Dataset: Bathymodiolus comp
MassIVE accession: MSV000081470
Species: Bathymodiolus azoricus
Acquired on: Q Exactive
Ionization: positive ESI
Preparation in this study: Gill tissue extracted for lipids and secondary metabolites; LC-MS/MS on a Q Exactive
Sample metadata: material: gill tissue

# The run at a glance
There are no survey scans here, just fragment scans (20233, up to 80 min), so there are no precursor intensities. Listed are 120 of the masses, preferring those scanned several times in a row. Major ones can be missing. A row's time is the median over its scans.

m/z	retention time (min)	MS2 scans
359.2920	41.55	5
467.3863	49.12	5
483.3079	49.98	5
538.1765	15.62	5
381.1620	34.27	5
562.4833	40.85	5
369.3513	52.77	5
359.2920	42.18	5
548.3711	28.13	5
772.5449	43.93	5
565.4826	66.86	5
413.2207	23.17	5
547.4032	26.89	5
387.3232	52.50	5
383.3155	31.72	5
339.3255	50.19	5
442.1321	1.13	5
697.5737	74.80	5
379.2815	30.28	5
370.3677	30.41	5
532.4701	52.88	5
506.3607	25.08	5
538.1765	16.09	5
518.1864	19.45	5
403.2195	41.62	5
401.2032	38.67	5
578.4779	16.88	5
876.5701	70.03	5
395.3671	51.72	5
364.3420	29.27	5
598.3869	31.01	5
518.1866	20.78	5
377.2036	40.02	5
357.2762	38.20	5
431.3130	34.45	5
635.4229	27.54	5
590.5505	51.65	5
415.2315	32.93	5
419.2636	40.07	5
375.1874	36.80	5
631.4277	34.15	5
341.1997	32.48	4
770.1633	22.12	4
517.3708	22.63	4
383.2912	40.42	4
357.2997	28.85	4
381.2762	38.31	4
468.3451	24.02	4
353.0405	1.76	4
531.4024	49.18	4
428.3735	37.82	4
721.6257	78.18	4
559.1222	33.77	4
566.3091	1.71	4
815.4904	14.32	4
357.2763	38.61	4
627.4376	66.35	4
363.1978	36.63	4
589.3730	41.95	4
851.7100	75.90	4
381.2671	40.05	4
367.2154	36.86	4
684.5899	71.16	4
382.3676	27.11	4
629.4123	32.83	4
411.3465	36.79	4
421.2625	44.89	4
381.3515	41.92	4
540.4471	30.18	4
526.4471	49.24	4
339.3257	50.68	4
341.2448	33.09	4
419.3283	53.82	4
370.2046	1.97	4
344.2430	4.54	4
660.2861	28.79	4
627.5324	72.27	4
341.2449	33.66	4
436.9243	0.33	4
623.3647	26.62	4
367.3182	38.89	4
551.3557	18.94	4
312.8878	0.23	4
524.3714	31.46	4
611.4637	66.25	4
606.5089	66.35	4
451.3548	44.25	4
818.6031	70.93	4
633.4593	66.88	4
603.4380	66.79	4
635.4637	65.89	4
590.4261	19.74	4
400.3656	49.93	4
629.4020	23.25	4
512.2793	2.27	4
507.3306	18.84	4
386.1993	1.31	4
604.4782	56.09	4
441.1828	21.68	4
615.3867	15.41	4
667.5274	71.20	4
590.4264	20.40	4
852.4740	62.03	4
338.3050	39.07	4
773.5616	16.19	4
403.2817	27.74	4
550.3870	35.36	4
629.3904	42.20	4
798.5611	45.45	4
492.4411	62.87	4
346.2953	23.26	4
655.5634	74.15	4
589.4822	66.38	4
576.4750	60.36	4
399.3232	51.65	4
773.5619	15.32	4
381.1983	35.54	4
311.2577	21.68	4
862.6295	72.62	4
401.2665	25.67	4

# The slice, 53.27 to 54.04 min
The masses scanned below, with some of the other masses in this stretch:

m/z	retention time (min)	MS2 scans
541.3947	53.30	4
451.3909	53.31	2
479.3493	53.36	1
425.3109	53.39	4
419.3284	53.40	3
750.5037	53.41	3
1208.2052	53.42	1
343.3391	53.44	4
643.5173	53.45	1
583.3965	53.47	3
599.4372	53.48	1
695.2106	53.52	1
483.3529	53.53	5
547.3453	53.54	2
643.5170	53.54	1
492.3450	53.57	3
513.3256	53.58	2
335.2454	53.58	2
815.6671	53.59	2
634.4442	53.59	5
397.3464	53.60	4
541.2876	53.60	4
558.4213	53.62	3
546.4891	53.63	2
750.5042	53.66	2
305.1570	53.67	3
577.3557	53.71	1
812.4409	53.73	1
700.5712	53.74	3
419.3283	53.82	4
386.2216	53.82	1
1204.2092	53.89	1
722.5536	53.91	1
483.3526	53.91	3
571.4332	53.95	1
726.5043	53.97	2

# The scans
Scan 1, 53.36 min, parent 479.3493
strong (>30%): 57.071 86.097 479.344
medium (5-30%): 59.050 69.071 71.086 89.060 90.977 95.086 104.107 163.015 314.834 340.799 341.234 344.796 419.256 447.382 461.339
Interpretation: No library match. No confident formula. Small ions: 104.107 C5H14NO+, 95.086 C7H11+, 89.060 C4H9O2+, 86.097 C5H12N+, 71.086 C5H11+, 69.071 C5H9+. Possible markers: 104.107 (choline), 89.060 (polyethylene glycol unit), 86.097 (leucine or isoleucine immonium).

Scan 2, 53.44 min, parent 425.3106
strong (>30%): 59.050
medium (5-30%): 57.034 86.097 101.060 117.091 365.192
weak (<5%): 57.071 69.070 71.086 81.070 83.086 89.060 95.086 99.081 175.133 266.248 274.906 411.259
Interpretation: [M+H]+ of C21H44O8; probably PPG (7), CC(O)COC(C)COC(C)COC(C)COC(C)COC(C)COC(C)CO or a near isomer. (p = 0.85). Class: Organooxygen compounds.
Chance of each structure for C21H44O8 [M+H]+: PPG (7), CC(O)COC(C)COC(C)COC(C)COC(C)COC(C)COC(C)CO, p=0.16 | CC(O)COCC(C)OCC(C)OCC(C)OCC(C)OCC(C)OCC(C)O, p=0.05 | something else, p=0.79
Peaks: 57.034 C3H5O+ | 57.071 C4H9+ | 59.050 C3H7O+ | 101.060 C5H9O2+ | 117.091 C6H13O2+

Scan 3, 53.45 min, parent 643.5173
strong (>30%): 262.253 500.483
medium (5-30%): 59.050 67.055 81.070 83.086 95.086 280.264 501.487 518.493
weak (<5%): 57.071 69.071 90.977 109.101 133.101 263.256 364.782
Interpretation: [M+H]+ of C36H71N2O5P; a weak lead is CCCCCCCCCC=CCCC=CC(O)C(COP(=O)(O)CCN)NC(=O)CCCCCCCCCCCCCCC or something close to it. (p = 0.52). Class: Sphingolipids.
Chance of each structure for C36H71N2O5P [M+H]+: CCCCCCCCCC=CCCC=CC(O)C(COP(=O)(O)CCN)NC(=O)CCCCCCCCCCCCCCC, p=0.38 | something else, p=0.62
Peaks: 59.050 C3H7O+ | 67.055 C5H7+ | 81.070 C6H9+ | 83.086 C6H11+ | 95.086 C7H11+ | 109.101 C8H13+ | 262.253 C18H32N+ | 280.264 C18H34NO+ | 500.483 C34H62NO+ | 518.493 C34H64NO2+

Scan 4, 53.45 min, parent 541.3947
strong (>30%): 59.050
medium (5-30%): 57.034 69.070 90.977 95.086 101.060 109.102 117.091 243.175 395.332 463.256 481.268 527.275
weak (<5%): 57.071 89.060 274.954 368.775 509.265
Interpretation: Tentatively PPG (9), CC(O)COC(C)COC(C)COC(C)COC(C)COC(C)COC(C)COC(C)COC(C)CO (C27H56O10, [M+H]+). (p = 0.59). Class: Organooxygen compounds.
Chance of each structure for C27H56O10 [M+H]+: PPG (9), CC(O)COC(C)COC(C)COC(C)COC(C)COC(C)COC(C)COC(C)COC(C)CO, p=0.59 | something else, p=0.41
Peaks: 57.034 C3H5O+ | 59.050 C3H7O+ | 69.070 C5H9+ | 95.086 C7H11+ | 101.060 C5H9O2+ | 109.102 C8H13+ | 117.091 C6H13O2+ | 243.175 C17H23O+

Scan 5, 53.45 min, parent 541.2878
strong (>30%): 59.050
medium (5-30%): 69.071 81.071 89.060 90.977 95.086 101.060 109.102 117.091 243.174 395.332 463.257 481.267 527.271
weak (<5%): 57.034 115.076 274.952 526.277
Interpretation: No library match. No confident formula. Small ions: 117.091 C6H13O2+, 109.102 C8H13+, 101.060 C5H9O2+, 95.086 C7H11+, 89.060 C4H9O2+, 81.071 C6H9+, 69.071 C5H9+.

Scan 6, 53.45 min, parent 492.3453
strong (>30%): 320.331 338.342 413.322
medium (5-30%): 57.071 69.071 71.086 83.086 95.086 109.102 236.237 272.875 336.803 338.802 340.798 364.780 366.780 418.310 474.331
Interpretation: Probably LPE O-20:2, C25H50NO6P, as [M+H]+. (p = 0.81).
Peaks: 57.071 C4H9+ | 69.071 C5H9+ | 71.086 C5H11+ | 83.086 C6H11+ | 95.086 C7H11+ | 109.102 C8H13+ | 236.237 C16H30N+ | 320.331 C22H42N+ | 338.342 C22H44NO+ | 418.310 C22H45NO4P+

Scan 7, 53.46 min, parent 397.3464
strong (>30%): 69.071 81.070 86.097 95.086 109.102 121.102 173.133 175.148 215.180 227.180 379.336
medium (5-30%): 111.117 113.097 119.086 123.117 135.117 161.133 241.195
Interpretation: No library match. No confident formula. Neutral losses: H2O to 379.336. Small ions: 173.133 C13H17+, 161.133 C12H17+, 135.117 C10H15+, 123.117 C9H15+, 121.102 C9H13+, 119.086 C9H11+, 113.097 C7H13O+, 111.117 C8H15+, 109.102 C8H13+, 95.086 C7H11+, 86.097 C5H12N+, 81.070 C6H9+, 69.071 C5H9+. Possible markers: 86.097 (leucine or isoleucine immonium).

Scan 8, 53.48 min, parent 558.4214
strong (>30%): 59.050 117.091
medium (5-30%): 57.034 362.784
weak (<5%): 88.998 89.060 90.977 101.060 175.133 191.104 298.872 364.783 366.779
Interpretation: Tentatively PPG (9), CC(O)COC(C)COC(C)COC(C)COC(C)COC(C)COC(C)COC(C)COC(C)CO (C27H56O10, [M+NH4]+). (p = 0.58). Class: Organooxygen compounds.
Chance of each structure for C27H56O10 [M+NH4]+: PPG (9), CC(O)COC(C)COC(C)COC(C)COC(C)COC(C)COC(C)COC(C)COC(C)CO, p=0.58 | something else, p=0.42
Peaks: 57.034 C3H5O+ | 59.050 C3H7O+ | 117.091 C6H13O2+

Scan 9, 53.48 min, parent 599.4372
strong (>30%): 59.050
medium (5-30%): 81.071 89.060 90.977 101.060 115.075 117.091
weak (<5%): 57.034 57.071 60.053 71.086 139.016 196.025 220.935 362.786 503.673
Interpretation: [M+H]+ of C30H62O11; a weak lead is CC(O)COC(C)COC(C)COC(C)COC(C)COCC(C)OCC(C)OCC(C)OCC(C)OCC(C)O or something close to it. (p = 0.52). Class: Organooxygen compounds.
Peaks: 57.034 C3H5O+ | 59.050 C3H7O+ | 81.071 C6H9+ | 89.060 C4H9O2+ | 101.060 C5H9O2+ | 115.075 C6H11O2+ | 117.091 C6H13O2+

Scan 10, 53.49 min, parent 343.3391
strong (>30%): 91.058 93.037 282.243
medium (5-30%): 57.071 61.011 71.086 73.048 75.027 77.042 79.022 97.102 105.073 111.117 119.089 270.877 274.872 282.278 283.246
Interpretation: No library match. No confident formula. Small ions: 111.117 C8H15+, 97.102 C7H13+, 71.086 C5H11+.

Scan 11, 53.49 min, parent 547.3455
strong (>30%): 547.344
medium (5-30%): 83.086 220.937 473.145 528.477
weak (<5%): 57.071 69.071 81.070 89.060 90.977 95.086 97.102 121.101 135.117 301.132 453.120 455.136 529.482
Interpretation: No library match. No confident formula. Small ions: 121.101 C9H13+, 97.102 C7H13+, 95.086 C7H11+, 89.060 C4H9O2+, 83.086 C6H11+, 81.070 C6H9+, 69.071 C5H9+, 57.071 C4H9+. Possible markers: 89.060 (polyethylene glycol unit).

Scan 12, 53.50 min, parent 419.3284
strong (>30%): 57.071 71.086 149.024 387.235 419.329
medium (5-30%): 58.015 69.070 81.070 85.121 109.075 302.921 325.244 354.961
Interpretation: Composition C28H44NaO+; not identified further. This ion alone may not settle the call.

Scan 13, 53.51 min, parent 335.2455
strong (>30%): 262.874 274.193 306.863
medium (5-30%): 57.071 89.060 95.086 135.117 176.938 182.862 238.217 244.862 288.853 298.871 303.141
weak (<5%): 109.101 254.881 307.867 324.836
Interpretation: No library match. No confident formula. Small ions: 135.117 C10H15+, 95.086 C7H11+, 89.060 C4H9O2+.

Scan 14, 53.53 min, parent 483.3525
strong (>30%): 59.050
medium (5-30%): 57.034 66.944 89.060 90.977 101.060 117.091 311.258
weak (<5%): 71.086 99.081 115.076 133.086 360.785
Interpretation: [M+H]+ of C24H50O9; probably PPG (8), CC(O)COC(C)COC(C)COC(C)COC(C)COC(C)COC(C)COC(C)CO or a near isomer. (p = 0.80). Class: Organooxygen compounds.
Chance of each structure for C24H50O9 [M+H]+: PPG (8), CC(O)COC(C)COC(C)COC(C)COC(C)COC(C)COC(C)COC(C)CO, p=0.21 | CC(O)COC(C)COC(C)COC(C)COCC(C)OCC(C)OCC(C)OCC(C)O, p=0.13 | something else, p=0.66
Peaks: 57.034 C3H5O+ | 59.050 C3H7O+ | 89.060 C4H9O2+ | 101.060 C5H9O2+ | 117.091 C6H13O2+

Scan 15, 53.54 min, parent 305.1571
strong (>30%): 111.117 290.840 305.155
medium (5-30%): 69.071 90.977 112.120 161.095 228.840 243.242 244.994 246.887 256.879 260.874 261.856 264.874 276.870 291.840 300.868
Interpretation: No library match. No confident formula. Small ions: 111.117 C8H15+, 69.071 C5H9+.

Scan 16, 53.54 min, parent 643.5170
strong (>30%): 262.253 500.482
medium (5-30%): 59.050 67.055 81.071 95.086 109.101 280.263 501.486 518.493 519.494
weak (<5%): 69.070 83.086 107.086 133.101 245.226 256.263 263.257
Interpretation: [M+H]+ of C36H71N2O5P; a weak lead is CCCCCCCCCC=CCCC=CC(O)C(COP(=O)(O)CCN)NC(=O)CCCCCCCCCCCCCCC or something close to it. (p = 0.52).
Chance of each structure for C36H71N2O5P [M+H]+: CCCCCCCCCC=CCCC=CC(O)C(COP(=O)(O)CCN)NC(=O)CCCCCCCCCCCCCCC, p=0.38 | something else, p=0.62
Peaks: 59.050 C3H7O+ | 67.055 C5H7+ | 69.070 C5H9+ | 81.071 C6H9+ | 95.086 C7H11+ | 109.101 C8H13+ | 262.253 C18H32N+ | 500.482 C34H62NO+ | 518.493 C34H64NO2+

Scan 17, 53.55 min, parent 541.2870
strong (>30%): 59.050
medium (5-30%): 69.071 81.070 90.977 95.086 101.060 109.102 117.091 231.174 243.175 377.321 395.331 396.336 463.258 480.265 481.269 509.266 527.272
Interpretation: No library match. No confident formula. Neutral losses: C2H4O2 to 481.269. Small ions: 117.091 C6H13O2+, 109.102 C8H13+, 101.060 C5H9O2+, 95.086 C7H11+, 81.070 C6H9+, 69.071 C5H9+.

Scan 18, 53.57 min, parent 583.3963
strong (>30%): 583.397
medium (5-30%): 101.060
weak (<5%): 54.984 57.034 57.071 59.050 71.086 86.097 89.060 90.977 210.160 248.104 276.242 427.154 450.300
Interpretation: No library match. No confident formula. Small ions: 101.060 C5H9O2+, 89.060 C4H9O2+, 86.097 C5H12N+, 59.050 C3H7O+.

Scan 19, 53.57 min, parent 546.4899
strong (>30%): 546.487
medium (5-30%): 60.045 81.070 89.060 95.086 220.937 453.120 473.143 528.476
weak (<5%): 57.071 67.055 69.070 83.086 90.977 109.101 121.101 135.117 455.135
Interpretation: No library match. No confident formula. Small ions: 135.117 C10H15+, 121.101 C9H13+, 109.101 C8H13+, 95.086 C7H11+, 89.060 C4H9O2+, 83.086 C6H11+, 81.070 C6H9+, 69.070 C5H9+, 67.055 C5H7+, 60.045 C2H6NO+. Possible markers: 89.060 (polyethylene glycol unit).

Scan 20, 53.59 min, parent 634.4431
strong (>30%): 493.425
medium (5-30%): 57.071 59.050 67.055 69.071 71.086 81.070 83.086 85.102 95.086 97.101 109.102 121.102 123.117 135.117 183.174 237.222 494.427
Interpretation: Level 3: PE 28:1 | C33H64NO8P | [M+H]+. Sum composition; the individual chains are not resolved.
Peaks: 57.071 C4H9+ | 59.050 C3H7O+ | 67.055 C5H7+ | 69.071 C5H9+ | 71.086 C5H11+ | 81.070 C6H9+ | 83.086 C6H11+ | 85.102 C6H13+ | 95.086 C7H11+ | 97.101 C7H13+ | 109.102 C8H13+ | 121.102 C9H13+ | 123.117 C9H15+ | 135.117 C10H15+ | 183.174 C12H23O+ | 237.222 C16H29O+ | 493.425 C31H57O4+

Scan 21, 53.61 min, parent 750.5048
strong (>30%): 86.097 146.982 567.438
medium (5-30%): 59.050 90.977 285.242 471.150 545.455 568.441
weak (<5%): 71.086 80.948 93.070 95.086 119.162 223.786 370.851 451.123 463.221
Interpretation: Ion C40H74NNaO8P+, likely [M+Na]+ of C40H74NO8P; structure open. (p = 0.95). Class: Glycerophospholipids.
Peaks: 59.050 C3H7O+ | 86.097 C5H12N+ | 146.982 C2H5NaO4P+ | 285.242 C17H33O3+ | 545.455 C33H62NaO4+

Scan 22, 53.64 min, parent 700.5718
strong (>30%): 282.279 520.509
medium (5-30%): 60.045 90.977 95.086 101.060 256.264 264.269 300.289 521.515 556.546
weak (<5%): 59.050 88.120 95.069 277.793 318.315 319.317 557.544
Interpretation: Ion C40H78NO8+, likely [M+H]+ of C40H77NO8; structure open. (p = 0.94). Class: Sphingolipids.
Peaks: 59.050 C3H7O+ | 60.045 C2H6NO+ | 95.086 C7H11+ | 101.060 C5H9O2+ | 256.264 C16H34NO+ | 264.269 C18H34N+ | 282.279 C18H36NO+ | 520.509 C34H66NO2+ | 556.546 C38H70NO+

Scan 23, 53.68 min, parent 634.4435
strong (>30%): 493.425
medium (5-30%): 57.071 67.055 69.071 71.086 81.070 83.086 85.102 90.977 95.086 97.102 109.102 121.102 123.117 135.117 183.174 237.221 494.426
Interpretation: Lipid: PE 28:1 (C33H64NO8P, [M+H]+). Sum composition; the individual chains are not resolved.
Peaks: 57.071 C4H9+ | 67.055 C5H7+ | 69.071 C5H9+ | 71.086 C5H11+ | 81.070 C6H9+ | 83.086 C6H11+ | 85.102 C6H13+ | 95.086 C7H11+ | 97.102 C7H13+ | 109.102 C8H13+ | 121.102 C9H13+ | 123.117 C9H15+ | 135.117 C10H15+ | 183.174 C12H23O+ | 237.221 C16H29O+ | 493.425 C31H57O4+

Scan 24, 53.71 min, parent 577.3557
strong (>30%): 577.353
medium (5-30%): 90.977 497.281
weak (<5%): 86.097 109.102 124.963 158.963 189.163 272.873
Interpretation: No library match. No confident formula. Small ions: 109.102 C8H13+, 86.097 C5H12N+. Possible markers: 86.097 (leucine or isoleucine immonium).

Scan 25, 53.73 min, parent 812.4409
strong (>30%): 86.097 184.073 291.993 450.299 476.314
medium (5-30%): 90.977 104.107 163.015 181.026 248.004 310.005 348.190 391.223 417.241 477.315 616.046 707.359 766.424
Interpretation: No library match. No confident formula. Small ions: 104.107 C5H14NO+, 86.097 C5H12N+.

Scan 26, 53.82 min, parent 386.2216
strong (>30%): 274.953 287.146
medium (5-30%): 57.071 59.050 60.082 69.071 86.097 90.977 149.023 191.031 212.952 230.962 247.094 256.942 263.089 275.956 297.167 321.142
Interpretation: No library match. No confident formula. Small ions: 149.023 C8H5O3+, 86.097 C5H12N+, 69.071 C5H9+, 59.050 C3H7O+, 57.071 C4H9+. Possible markers: 149.023 (phthalate).

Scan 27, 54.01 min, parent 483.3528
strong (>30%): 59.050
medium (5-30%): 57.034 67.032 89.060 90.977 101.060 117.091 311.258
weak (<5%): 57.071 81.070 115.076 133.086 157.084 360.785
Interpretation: [M+H]+ of C24H50O9; probably PPG (8), CC(O)COC(C)COC(C)COC(C)COC(C)COC(C)COC(C)COC(C)CO or a near isomer. (p = 0.80). Class: Organooxygen compounds.
Chance of each structure for C24H50O9 [M+H]+: PPG (8), CC(O)COC(C)COC(C)COC(C)COC(C)COC(C)COC(C)COC(C)CO, p=0.21 | CC(O)COC(C)COC(C)COC(C)COCC(C)OCC(C)OCC(C)OCC(C)O, p=0.13 | something else, p=0.66
Peaks: 57.034 C3H5O+ | 59.050 C3H7O+ | 89.060 C4H9O2+ | 101.060 C5H9O2+ | 117.091 C6H13O2+ | 133.086 C6H13O3+

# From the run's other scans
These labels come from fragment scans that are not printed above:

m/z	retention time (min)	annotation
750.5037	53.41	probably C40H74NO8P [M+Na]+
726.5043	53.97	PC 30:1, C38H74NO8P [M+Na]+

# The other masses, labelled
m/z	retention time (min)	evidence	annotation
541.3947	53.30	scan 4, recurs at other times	tentatively PPG (9), C27H56O10 [M+H]+, usually a lab contaminant (perhaps background, or a peak's tail)
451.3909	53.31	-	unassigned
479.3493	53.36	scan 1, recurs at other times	unassigned (perhaps background, or a peak's tail)
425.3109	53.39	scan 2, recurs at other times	likely PPG (7) or an isomer, C21H44O8 [M+H]+, usually a lab contaminant (perhaps background, or a peak's tail)
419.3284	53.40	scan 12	probably C28H44NaO+
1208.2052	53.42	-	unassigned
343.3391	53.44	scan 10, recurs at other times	unassigned (perhaps background, or a peak's tail)
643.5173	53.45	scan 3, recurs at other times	tentatively CCCCCCCCCC=CCCC=CC(O)C(COP(=O)(O)CCN)NC(=O)CCCCCCCCCCCCCCC or an isomer, C36H71N2O5P [M+H]+ (perhaps background, or a peak's tail)
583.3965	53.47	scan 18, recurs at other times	unassigned (perhaps background, or a peak's tail)
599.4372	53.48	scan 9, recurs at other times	tentatively CC(O)COC(C)COC(C)COC(C)COC(C)COCC(C)OCC(C)OCC(C)OCC(C)OCC(C)O or an isomer, C30H62O11 [M+H]+, usually a lab contaminant (perhaps background, or a peak's tail)
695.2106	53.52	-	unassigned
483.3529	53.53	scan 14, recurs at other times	likely PPG (8) or an isomer, C24H50O9 [M+H]+, usually a lab contaminant (perhaps background, or a peak's tail)
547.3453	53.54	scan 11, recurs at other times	unassigned (perhaps background, or a peak's tail)
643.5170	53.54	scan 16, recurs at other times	tentatively CCCCCCCCCC=CCCC=CC(O)C(COP(=O)(O)CCN)NC(=O)CCCCCCCCCCCCCCC or an isomer, C36H71N2O5P [M+H]+ (perhaps background, or a peak's tail)
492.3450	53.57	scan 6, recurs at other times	likely LPE O-20:2, C25H50NO6P [M+H]+ (perhaps background, or a peak's tail)
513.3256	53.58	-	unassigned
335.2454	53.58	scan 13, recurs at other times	unassigned (perhaps background, or a peak's tail)
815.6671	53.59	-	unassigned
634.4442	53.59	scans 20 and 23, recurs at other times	PE 28:1, C33H64NO8P [M+H]+ (perhaps background, or a peak's tail)
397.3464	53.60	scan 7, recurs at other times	unassigned (perhaps background, or a peak's tail)
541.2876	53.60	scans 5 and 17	unassigned
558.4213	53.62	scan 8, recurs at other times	tentatively PPG (9), C27H56O10 [M+NH4]+, usually a lab contaminant (perhaps background, or a peak's tail)
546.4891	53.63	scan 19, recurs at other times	unassigned (perhaps background, or a peak's tail)
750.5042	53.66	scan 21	probably C40H74NO8P [M+Na]+
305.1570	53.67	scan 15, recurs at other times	unassigned (perhaps background, or a peak's tail)
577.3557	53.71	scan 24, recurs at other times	unassigned (perhaps background, or a peak's tail)
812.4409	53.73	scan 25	unassigned
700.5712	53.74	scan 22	probably C40H77NO8 [M+H]+
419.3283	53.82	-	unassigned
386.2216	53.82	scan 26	unassigned
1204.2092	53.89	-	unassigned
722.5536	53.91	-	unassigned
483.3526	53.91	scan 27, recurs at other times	likely PPG (8) or an isomer, C24H50O9 [M+H]+, usually a lab contaminant (perhaps background, or a peak's tail)
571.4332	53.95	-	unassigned